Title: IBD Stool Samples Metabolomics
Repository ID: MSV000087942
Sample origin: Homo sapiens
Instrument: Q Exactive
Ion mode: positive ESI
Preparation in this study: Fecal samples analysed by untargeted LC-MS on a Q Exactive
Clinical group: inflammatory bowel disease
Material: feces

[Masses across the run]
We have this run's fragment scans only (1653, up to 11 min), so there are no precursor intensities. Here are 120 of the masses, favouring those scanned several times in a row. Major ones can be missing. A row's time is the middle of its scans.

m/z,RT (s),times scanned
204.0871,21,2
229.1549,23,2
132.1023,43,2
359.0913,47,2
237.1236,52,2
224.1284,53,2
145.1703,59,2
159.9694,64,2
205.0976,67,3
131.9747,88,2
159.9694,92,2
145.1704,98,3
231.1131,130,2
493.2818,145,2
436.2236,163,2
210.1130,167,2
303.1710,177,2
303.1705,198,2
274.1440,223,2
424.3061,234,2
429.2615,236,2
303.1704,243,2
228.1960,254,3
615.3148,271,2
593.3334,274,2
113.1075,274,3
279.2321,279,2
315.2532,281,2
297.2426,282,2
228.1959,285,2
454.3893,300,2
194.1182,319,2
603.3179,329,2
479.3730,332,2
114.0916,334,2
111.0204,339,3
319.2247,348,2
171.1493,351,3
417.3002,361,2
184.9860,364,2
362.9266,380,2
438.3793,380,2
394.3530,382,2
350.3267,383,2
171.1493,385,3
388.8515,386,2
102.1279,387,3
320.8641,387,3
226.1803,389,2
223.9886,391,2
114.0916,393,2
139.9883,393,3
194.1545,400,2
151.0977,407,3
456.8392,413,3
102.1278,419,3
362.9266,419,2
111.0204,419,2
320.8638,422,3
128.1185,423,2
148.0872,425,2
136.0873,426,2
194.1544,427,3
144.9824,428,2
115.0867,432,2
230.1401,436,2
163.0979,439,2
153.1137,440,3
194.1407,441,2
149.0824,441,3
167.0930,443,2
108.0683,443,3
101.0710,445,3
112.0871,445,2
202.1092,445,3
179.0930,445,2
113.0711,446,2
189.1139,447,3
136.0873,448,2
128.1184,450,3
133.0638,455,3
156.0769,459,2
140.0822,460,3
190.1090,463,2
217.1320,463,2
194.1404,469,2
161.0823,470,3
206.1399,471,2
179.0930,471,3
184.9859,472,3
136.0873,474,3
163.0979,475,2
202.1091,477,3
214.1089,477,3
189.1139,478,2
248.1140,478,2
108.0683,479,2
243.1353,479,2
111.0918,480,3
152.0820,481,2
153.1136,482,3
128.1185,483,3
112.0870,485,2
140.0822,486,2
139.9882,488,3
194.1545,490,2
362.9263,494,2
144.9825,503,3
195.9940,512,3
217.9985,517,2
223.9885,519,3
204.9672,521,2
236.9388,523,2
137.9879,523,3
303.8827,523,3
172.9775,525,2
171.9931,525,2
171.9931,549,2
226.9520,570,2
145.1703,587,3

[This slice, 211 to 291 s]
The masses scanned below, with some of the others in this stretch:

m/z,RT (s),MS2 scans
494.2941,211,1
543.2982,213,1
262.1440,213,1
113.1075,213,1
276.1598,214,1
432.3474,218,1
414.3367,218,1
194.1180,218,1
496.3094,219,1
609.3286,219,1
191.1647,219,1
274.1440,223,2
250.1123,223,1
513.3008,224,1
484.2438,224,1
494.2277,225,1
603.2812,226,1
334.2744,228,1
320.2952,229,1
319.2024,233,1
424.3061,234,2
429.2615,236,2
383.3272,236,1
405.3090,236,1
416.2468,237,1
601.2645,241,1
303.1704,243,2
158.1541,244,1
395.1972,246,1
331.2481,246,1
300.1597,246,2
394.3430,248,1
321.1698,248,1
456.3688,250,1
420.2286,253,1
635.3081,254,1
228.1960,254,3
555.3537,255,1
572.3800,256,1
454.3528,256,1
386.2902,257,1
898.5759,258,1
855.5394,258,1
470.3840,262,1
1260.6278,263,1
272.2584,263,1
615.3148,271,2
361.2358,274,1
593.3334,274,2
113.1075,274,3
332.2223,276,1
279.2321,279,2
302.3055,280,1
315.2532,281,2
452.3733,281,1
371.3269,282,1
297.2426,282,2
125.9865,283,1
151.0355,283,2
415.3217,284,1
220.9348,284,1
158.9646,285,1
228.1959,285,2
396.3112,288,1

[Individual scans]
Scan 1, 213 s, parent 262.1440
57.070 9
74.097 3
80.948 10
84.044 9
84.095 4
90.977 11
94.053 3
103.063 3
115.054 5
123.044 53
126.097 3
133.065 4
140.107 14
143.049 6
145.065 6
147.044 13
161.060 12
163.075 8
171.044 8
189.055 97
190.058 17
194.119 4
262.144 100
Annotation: Ion C15H20NO3+, likely [M+H]+ of C15H19NO3; structure open. Confidence 0.99. Likely class: Phenols.
Assigned peaks:
  262.144 precursor
  194.119 C11H16NO2+
  189.055 C11H9O3+
  163.075 C10H11O2+
  161.060 C10H9O2+
  147.044 C9H7O2+
  145.065 C10H9O+
  143.049 C10H7O+
  140.107 C8H14NO+
  123.044 C7H7O2+
  115.054 C9H7+
  84.044 C4H6NO+
  57.070 C4H9+
Chance of each structure for C15H19NO3 [M+H]+:
  0.20 CC(C)CNC(=O)C=CC=Cc1ccc(O)c(O)c1 (in silico)
  0.80 none of these

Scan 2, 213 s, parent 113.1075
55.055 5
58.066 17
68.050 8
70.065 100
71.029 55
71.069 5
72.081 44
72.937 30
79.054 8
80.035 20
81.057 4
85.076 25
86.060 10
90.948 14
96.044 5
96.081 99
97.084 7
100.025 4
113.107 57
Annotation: Composition C6H13N2+; not identified further. Confidence 1.00.
Assigned peaks:
  113.107 precursor
  96.081 C6H10N+
  85.076 C4H9N2+
  72.081 C4H10N+
  70.065 C4H8N+
  68.050 C4H6N+
  58.066 C3H8N+
  55.055 C4H7+

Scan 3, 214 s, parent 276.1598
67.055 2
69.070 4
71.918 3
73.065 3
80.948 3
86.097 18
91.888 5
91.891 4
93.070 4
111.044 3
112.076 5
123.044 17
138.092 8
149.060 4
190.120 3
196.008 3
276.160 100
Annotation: Ion C16H22NO3+, likely [M+H]+ of C16H21NO3; structure open. Confidence 0.83.
Assigned peaks:
  276.160 precursor
  149.060 C9H9O2+
  138.092 C8H12NO+
  123.044 C7H7O2+
  112.076 C6H10NO+
  111.044 C6H7O2+
  93.070 C7H9+
  86.097 C5H12N+
  73.065 C4H9O+
  69.070 C5H9+
  67.055 C5H7+
Chance of each structure for C16H21NO3 [M+H]+:
  0.12 O=C(C=CCCc1ccc(O)c(O)c1)N1CCCCC1 (in silico)
  0.04 O=C(C=CCCc1cc(O)cc(O)c1)N1CCCCC1 (in silico)
  0.84 none of these

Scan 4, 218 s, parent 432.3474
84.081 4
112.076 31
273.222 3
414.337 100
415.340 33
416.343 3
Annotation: [M+H]+ of C27H45NO3; a weak lead is CC1CNC2C(C)C3C(CC4C5CCC6CC(O)CCC6(C)C5CCC43C)OC2(O)C1 or something close to it. Confidence 0.51. Likely class: Steroids and steroid derivatives.
Assigned peaks:
  414.337 C27H44NO2+
  112.076 C6H10NO+
  84.081 C5H10N+
Chance of each structure for C27H45NO3 [M+H]+:
  0.35 CC1CNC2C(C)C3C(CC4C5CCC6CC(O)CCC6(C)C5CCC43C)OC2(O)C1
  0.06 CC1CNC2(CC1O)OC1CC3C4CCC5CC(O)CCC5(C)C4CCC3(C)C1C2C
  0.03 Peimine, CC1CCC2N(C1)CC1C3CC4C(CC(O)C5CC(O)CCC54C)C3CCC1C2(C)O
  0.56 none of these

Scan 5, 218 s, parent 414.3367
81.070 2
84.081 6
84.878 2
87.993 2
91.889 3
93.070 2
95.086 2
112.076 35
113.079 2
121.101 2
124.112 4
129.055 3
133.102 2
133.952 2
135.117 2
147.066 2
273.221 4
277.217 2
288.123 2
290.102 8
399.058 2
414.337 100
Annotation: Appears at about the same time as scan 4, and the two masses fit one molecule, C27H45NO3, as [M+H]+ there and [M+H-H2O]+ here. The ion is then C27H44NO2+.
Assigned peaks:
  414.337 precursor
  277.217 C18H29O2+
  273.221 C19H29O+
  135.117 C10H15+
  133.102 C10H13+
  124.112 C8H14N+
  121.101 C9H13+
  112.076 C6H10NO+
  95.086 C7H11+
  93.070 C7H9+
  84.081 C5H10N+
  81.070 C6H9+
Chance of each structure for C27H43NO2 [M+H]+:
  0.12 CC1=C2CC3C(CCC4CC(O)CCC43C)C2CCC12OC1CC(C)CNC1C2C
  0.06 CC1C=CC2(NC1)OC1CC3C4CCC5CC(O)CCC5(C)C4CCC3(C)C1C2C (in silico)
  0.05 CC1CN=C(C(=O)C(C)C2CCC3C4CCC5CC(O)CCC5(C)C4CCC23C)C1
  0.05 CC1CNC2=C(C1)OC1CC3C4CCC5CC(O)CCC5(C)C4CCC3(C)C1C2C
  0.72 none of these

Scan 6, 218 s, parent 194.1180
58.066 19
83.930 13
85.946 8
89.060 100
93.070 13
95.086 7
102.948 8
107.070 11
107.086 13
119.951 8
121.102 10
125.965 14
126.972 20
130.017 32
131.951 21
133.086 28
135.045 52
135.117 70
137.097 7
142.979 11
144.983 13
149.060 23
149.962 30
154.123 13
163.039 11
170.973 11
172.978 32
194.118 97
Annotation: Composition C11H16NO2+; not identified further. May be an in-source fragment. Confidence 0.91.
Assigned peaks:
  194.118 precursor
  149.060 C9H9O2+
  137.097 C9H13O+
  135.117 C10H15+
  135.045 C8H7O2+
  121.102 C9H13+
  107.086 C8H11+
  95.086 C7H11+
  93.070 C7H9+
  58.066 C3H8N+

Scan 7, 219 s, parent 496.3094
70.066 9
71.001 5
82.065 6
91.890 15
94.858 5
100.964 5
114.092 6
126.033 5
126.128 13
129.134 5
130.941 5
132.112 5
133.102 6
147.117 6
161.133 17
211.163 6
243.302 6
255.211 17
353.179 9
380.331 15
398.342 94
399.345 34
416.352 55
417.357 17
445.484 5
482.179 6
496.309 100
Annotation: Ion C27H46NO5S+, likely [M+H]+ of C27H45NO5S; structure open. Confidence 0.96. Likely class: Steroids and steroid derivatives.
Assigned peaks:
  496.309 precursor
  416.352 C27H46NO2+
  398.342 C27H44NO+
  353.179 C19H29O4S+
  255.211 C19H27+
  161.133 C12H17+
  147.117 C11H15+
  133.102 C10H13+
  126.128 C8H16N+
  114.092 C6H12NO+
  82.065 C5H8N+
  70.066 C4H8N+
Chance of each structure for C27H45NO5S [M+H]+:
  0.19 CC1CCC2(NC1)OC1CC3C4CCC5CC(OS(=O)(=O)O)CCC5(C)C4CCC3(C)C1C2C (in silico)
  0.81 none of these

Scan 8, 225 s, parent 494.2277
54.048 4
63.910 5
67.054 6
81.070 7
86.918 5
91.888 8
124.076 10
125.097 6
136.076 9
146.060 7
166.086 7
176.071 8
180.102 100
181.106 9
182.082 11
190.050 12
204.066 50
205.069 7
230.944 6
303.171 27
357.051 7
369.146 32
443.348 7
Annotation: Ion formula probably C27H32N3O6+. Confidence 0.76.
Assigned peaks:
  369.146 C20H21N2O5+
  303.171 C17H23N2O3+
  204.066 C11H10NO3+
  190.050 C10H8NO3+
  182.082 C9H12NO3+
  180.102 C10H14NO2+
  176.071 C10H10NO2+
  166.086 C9H12NO2+
  146.060 C9H8NO+
  136.076 C8H10NO+
  125.097 C8H13O+
  124.076 C7H10NO+
  81.070 C6H9+
  67.054 C5H7+

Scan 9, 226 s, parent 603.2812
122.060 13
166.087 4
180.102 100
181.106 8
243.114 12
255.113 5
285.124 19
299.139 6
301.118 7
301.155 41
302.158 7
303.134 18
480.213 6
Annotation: Ion C33H39N4O7+, likely [M+H]+ of C33H38N4O7; structure open. Confidence 0.97. Likely class: Tetrapyrroles and derivatives.
Assigned peaks:
  480.213 C26H30N3O6+
  303.134 C16H19N2O4+
  301.155 C17H21N2O3+
  301.118 C16H17N2O4+
  299.139 C17H19N2O3+
  285.124 C16H17N2O3+
  255.113 C15H15N2O2+
  243.114 C14H15N2O2+
  180.102 C10H14NO2+
  166.087 C9H12NO2+
  122.060 C7H8NO+

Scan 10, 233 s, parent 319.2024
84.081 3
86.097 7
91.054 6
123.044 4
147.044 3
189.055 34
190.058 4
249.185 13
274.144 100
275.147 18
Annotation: Neutral losses: C2H7N to 274.144. Fragments with one fitting formula: 91.054 C7H7+, 86.097 C5H12N+. Formula candidates: C18H27N2O3+, score 0.25.

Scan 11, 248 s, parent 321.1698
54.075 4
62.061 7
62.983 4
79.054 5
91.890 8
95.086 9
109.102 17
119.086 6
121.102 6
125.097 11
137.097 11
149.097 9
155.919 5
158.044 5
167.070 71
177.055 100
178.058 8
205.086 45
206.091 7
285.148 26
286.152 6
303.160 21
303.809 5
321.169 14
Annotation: Composition C18H25O5+; not identified further. Confidence 0.99.
Assigned peaks:
  321.169 precursor
  303.160 C18H23O4+
  205.086 C12H13O3+
  177.055 C10H9O3+
  167.070 C9H11O3+
  149.097 C10H13O+
  137.097 C9H13O+
  125.097 C8H13O+
  121.102 C9H13+
  119.086 C9H11+
  109.102 C8H13+
  95.086 C7H11+
  79.054 C6H7+

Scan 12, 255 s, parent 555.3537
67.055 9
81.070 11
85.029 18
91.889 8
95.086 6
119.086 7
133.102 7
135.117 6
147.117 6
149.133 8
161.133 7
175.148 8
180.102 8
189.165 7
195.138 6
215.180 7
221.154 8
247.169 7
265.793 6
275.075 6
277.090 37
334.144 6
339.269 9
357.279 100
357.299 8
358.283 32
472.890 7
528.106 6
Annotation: Ion C30H51O9+, likely [M+H]+ of C30H50O9; structure open. Confidence 0.93.
Assigned peaks:
  357.279 C24H37O2+
  247.169 C16H23O2+
  221.154 C14H21O2+
  215.180 C16H23+
  195.138 C12H19O2+
  189.165 C14H21+
  175.148 C13H19+
  161.133 C12H17+
  149.133 C11H17+
  147.117 C11H15+
  135.117 C10H15+
  133.102 C10H13+
  119.086 C9H11+
  95.086 C7H11+
  85.029 C4H5O2+
  81.070 C6H9+
  67.055 C5H7+
Chance of each structure for C30H50O9 [M+H]+:
  0.06 chenodeoxycholic acid-3-O-glucoside, CC(CCC(=O)O)C1CCC2C3C(O)CC4CC(OC5OC(CO)C(O)C(O)C5O)CCC4(C)C3CCC12C
  0.04 CC(CCC(=O)O)C1CCC2C3CCC4CC(OC5OC(CO)C(O)C(O)C5O)CCC4(C)C3CC(O)C12C
  0.90 none of these

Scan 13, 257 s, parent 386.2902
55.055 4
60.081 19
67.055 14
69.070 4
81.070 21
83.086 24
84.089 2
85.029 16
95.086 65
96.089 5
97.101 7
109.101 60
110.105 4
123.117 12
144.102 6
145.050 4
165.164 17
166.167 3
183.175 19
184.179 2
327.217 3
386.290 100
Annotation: Composition C21H40NO5+; not identified further. Confidence 1.00.
Assigned peaks:
  386.290 precursor
  327.217 C18H31O5+
  183.175 C12H23O+
  165.164 C12H21+
  145.050 C6H9O4+
  144.102 C7H14NO2+
  123.117 C9H15+
  109.101 C8H13+
  97.101 C7H13+
  95.086 C7H11+
  85.029 C4H5O2+
  83.086 C6H11+
  81.070 C6H9+
  69.070 C5H9+
  67.055 C5H7+
  60.081 C3H10N+
  55.055 C4H7+

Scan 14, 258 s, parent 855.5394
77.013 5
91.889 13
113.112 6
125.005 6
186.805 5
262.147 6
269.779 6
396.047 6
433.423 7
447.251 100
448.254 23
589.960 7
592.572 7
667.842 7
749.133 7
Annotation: Composition C48H80KO10+; not identified further. Another ion of the same compound would help confirm this. Confidence 0.94.
Assigned peaks:
  447.251 C24H40KO5+

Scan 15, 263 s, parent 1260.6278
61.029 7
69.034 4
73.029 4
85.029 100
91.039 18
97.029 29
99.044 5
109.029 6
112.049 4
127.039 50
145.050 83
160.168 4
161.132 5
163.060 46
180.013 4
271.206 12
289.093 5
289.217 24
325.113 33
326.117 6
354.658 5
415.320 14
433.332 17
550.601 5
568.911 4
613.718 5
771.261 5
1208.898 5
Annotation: Fragments with one fitting formula: 163.060 C6H11O5+, 145.050 C6H9O4+, 127.039 C6H7O3+, 109.029 C6H5O2+, 97.029 C5H5O2+, 91.039 C3H7O3+, 85.029 C4H5O2+, 61.029 C2H5O2+.

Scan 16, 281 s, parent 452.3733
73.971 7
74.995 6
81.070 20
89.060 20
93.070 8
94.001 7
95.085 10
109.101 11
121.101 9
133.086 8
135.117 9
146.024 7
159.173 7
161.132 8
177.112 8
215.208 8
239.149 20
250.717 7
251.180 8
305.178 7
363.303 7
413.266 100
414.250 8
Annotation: Composition C27H50NO4+; not identified further. A better scan would help confirm this. Much of the strong signal is not assigned to this ion.

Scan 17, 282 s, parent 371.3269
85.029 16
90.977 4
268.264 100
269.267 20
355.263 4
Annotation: Composition C21H43N2O3+; not identified further. Confidence 1.00.
Assigned peaks:
  268.264 C17H34NO+
  85.029 C4H5O2+

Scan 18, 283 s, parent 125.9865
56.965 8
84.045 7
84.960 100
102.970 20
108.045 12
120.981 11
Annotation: Probably not a sample metabolite as such: calcium adduct ion, CaC3H4NO2+. Confidence 0.65.

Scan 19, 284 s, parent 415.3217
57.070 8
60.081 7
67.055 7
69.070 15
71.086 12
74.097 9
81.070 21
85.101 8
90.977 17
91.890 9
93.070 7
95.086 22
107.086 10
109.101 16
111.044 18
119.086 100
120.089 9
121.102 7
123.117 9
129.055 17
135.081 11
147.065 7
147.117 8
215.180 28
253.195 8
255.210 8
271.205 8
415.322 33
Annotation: Ion formula probably C27H43O3+. Confidence 0.68.
Assigned peaks:
  415.322 precursor
  271.205 C19H27O+
  253.195 C19H25+
  215.180 C16H23+
  147.117 C11H15+
  135.081 C9H11O+
  129.055 C6H9O3+
  123.117 C9H15+
  121.102 C9H13+
  119.086 C9H11+
  111.044 C6H7O2+
  109.101 C8H13+
  107.086 C8H11+
  95.086 C7H11+
  93.070 C7H9+
  85.101 C6H13+
  81.070 C6H9+
  71.086 C5H11+
  69.070 C5H9+
  67.055 C5H7+
  57.070 C4H9+
Chance of each structure for C27H44O4 [M+H-H2O]+:
  0.10 Calcitetrol, C=C1C(=CC=C2CCCC3(C)C2CCC3C(C)CCC(O)C(C)(C)O)CC(O)CC1O
  0.90 none of these

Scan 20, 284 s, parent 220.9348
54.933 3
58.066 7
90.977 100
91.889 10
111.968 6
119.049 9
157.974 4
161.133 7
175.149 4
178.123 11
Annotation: Reads as inorganic or metal-containing ion. Confidence 0.80.

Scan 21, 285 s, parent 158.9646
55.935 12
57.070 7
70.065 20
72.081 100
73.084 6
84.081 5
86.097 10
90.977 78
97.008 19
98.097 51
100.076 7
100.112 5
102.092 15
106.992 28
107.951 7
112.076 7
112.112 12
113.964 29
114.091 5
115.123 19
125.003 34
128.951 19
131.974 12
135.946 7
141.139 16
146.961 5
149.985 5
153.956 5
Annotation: Unassigned.

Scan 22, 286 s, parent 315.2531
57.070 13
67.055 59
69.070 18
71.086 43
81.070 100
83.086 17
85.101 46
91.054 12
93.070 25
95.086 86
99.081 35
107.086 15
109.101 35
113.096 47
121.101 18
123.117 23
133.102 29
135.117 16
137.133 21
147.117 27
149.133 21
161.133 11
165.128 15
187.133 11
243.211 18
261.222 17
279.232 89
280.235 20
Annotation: Ion C18H35O4+, likely [M+H]+ of C18H34O4; structure open. Confidence 0.93. Likely class: Fatty Acyls.
Assigned peaks:
  279.232 C18H31O2+
  261.222 C18H29O+
  243.211 C18H27+
  187.133 C10H19O3+
  165.128 C11H17O+
  161.133 C12H17+
  149.133 C11H17+
  147.117 C11H15+
  137.133 C10H17+
  135.117 C10H15+
  133.102 C10H13+
  123.117 C9H15+
  121.101 C9H13+
  113.096 C7H13O+
  109.101 C8H13+
  107.086 C8H11+
  99.081 C6H11O+
  95.086 C7H11+
  93.070 C7H9+
  91.054 C7H7+
  85.101 C6H13+
  83.086 C6H11+
  81.070 C6H9+
  71.086 C5H11+
  69.070 C5H9+
  67.055 C5H7+
  57.070 C4H9+

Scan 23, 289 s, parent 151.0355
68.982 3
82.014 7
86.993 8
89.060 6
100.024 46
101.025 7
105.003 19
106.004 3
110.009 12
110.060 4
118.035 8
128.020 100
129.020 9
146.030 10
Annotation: Probably not a sample metabolite as such: magnesium adduct ion, MgC5H7N2O2+. Confidence 0.79.

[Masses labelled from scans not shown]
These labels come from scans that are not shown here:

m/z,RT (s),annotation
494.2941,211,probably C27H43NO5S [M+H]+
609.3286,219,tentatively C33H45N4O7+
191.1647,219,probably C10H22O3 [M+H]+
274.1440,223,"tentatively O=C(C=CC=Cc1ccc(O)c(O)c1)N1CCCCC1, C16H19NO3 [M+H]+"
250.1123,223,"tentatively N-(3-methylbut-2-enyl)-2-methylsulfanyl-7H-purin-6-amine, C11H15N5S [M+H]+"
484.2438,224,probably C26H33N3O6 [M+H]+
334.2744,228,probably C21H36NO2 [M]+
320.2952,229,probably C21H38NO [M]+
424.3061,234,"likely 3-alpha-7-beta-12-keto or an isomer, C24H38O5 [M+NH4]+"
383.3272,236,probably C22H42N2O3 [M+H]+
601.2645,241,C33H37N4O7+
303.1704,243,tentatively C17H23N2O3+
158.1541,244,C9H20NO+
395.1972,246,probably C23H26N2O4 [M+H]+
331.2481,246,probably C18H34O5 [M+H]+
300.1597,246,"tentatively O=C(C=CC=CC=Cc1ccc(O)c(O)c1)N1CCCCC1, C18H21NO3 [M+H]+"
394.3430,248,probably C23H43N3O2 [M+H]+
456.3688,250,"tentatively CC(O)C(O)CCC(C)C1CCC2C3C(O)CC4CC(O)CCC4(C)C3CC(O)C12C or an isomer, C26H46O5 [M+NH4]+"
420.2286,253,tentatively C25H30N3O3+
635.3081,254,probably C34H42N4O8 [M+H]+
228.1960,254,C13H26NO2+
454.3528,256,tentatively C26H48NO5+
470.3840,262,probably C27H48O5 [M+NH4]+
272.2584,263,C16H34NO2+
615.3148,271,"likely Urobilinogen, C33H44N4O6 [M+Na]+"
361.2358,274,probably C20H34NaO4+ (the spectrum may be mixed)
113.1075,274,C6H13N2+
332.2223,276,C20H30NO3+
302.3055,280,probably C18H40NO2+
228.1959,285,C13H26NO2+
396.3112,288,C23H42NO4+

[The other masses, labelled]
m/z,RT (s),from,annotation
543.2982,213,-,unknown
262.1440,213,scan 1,probably C15H19NO3 [M+H]+
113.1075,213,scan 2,C6H13N2+
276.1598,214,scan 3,probably C16H21NO3 [M+H]+
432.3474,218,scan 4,"tentatively CC1CNC2C(C)C3C(CC4C5CCC6CC(O)CCC6(C)C5CCC43C)OC2(O)C1 or an isomer, C27H45NO3 [M+H]+"
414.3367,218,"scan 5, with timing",probably [M+H-H2O]+ of the molecule that gives 432.3474 (C27H45NO3)
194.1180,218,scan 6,probably C11H16NO2+
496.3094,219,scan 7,probably C27H45NO5S [M+H]+
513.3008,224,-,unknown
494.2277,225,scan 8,tentatively C27H32N3O6+
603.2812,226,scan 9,probably C33H38N4O7 [M+H]+
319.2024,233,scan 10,unknown
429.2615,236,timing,probably [M+Na]+ of the molecule that gives 424.3061 (likely 3-alpha-7-beta-12-keto or an isomer)
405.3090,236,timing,probably [M+Na]+ of the molecule that gives 383.3272 (C22H42N2O3)
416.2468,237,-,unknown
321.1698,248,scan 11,C18H25O5+
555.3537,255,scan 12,probably C30H50O9 [M+H]+
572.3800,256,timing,probably [M+NH4]+ of the molecule that gives 555.3537 (C30H50O9)
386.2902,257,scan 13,C21H40NO5+
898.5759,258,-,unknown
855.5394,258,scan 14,probably C48H80KO10+
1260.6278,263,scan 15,unknown
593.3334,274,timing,probably [M+H]+ of the molecule that gives 615.3148 (likely Urobilinogen)
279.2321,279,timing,probably [M+H-2H2O]+ of the molecule that gives 315.2532 (C18H34O4)
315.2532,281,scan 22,probably C18H34O4 [M+H]+
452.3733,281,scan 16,probably C27H50NO4+ (the spectrum may be mixed)
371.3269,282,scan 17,C21H43N2O3+
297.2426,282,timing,probably [M+H-H2O]+ of the molecule that gives 315.2532 (C18H34O4)
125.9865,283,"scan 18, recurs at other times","probably a calcium adduct ion (perhaps background, or a peak's tail)"
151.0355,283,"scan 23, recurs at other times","probably a magnesium adduct ion (perhaps background, or a peak's tail)"
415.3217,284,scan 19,tentatively C27H43O3+
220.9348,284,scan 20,probably an inorganic or metal-containing ion
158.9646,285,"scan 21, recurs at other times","unknown (perhaps background, or a peak's tail)"

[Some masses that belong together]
- At 218 s, 2 masses probably come from one molecule, tentatively CC1CNC2C(C)C3C(CC4C5CCC6CC(O)CCC6(C)C5CCC43C)OC2(O)C1 or an isomer (C27H45NO3): 432.3474 [M+H]+ and 414.3367 [M+H-H2O]+.
- At 234 s, 2 masses probably come from one molecule, likely 3-alpha-7-beta-12-keto or an isomer (C24H38O5): 424.3061 [M+NH4]+ and 429.2615 [M+Na]+.
- At 236 s, 2 masses probably come from one molecule, C22H42N2O3: 383.3272 [M+H]+ and 405.3090 [M+Na]+.
- At 255 s, 2 masses probably come from one molecule, C30H50O9: 555.3537 [M+H]+ and 572.3800 [M+NH4]+.
- At 271 s, 2 masses probably come from one molecule, likely Urobilinogen (C33H44N4O6): 615.3148 [M+Na]+ and 593.3334 [M+H]+.
- At 281 s, 3 masses probably come from one molecule, C18H34O4: 315.2532 [M+H]+, 297.2426 [M+H-H2O]+ and 279.2321 [M+H-2H2O]+.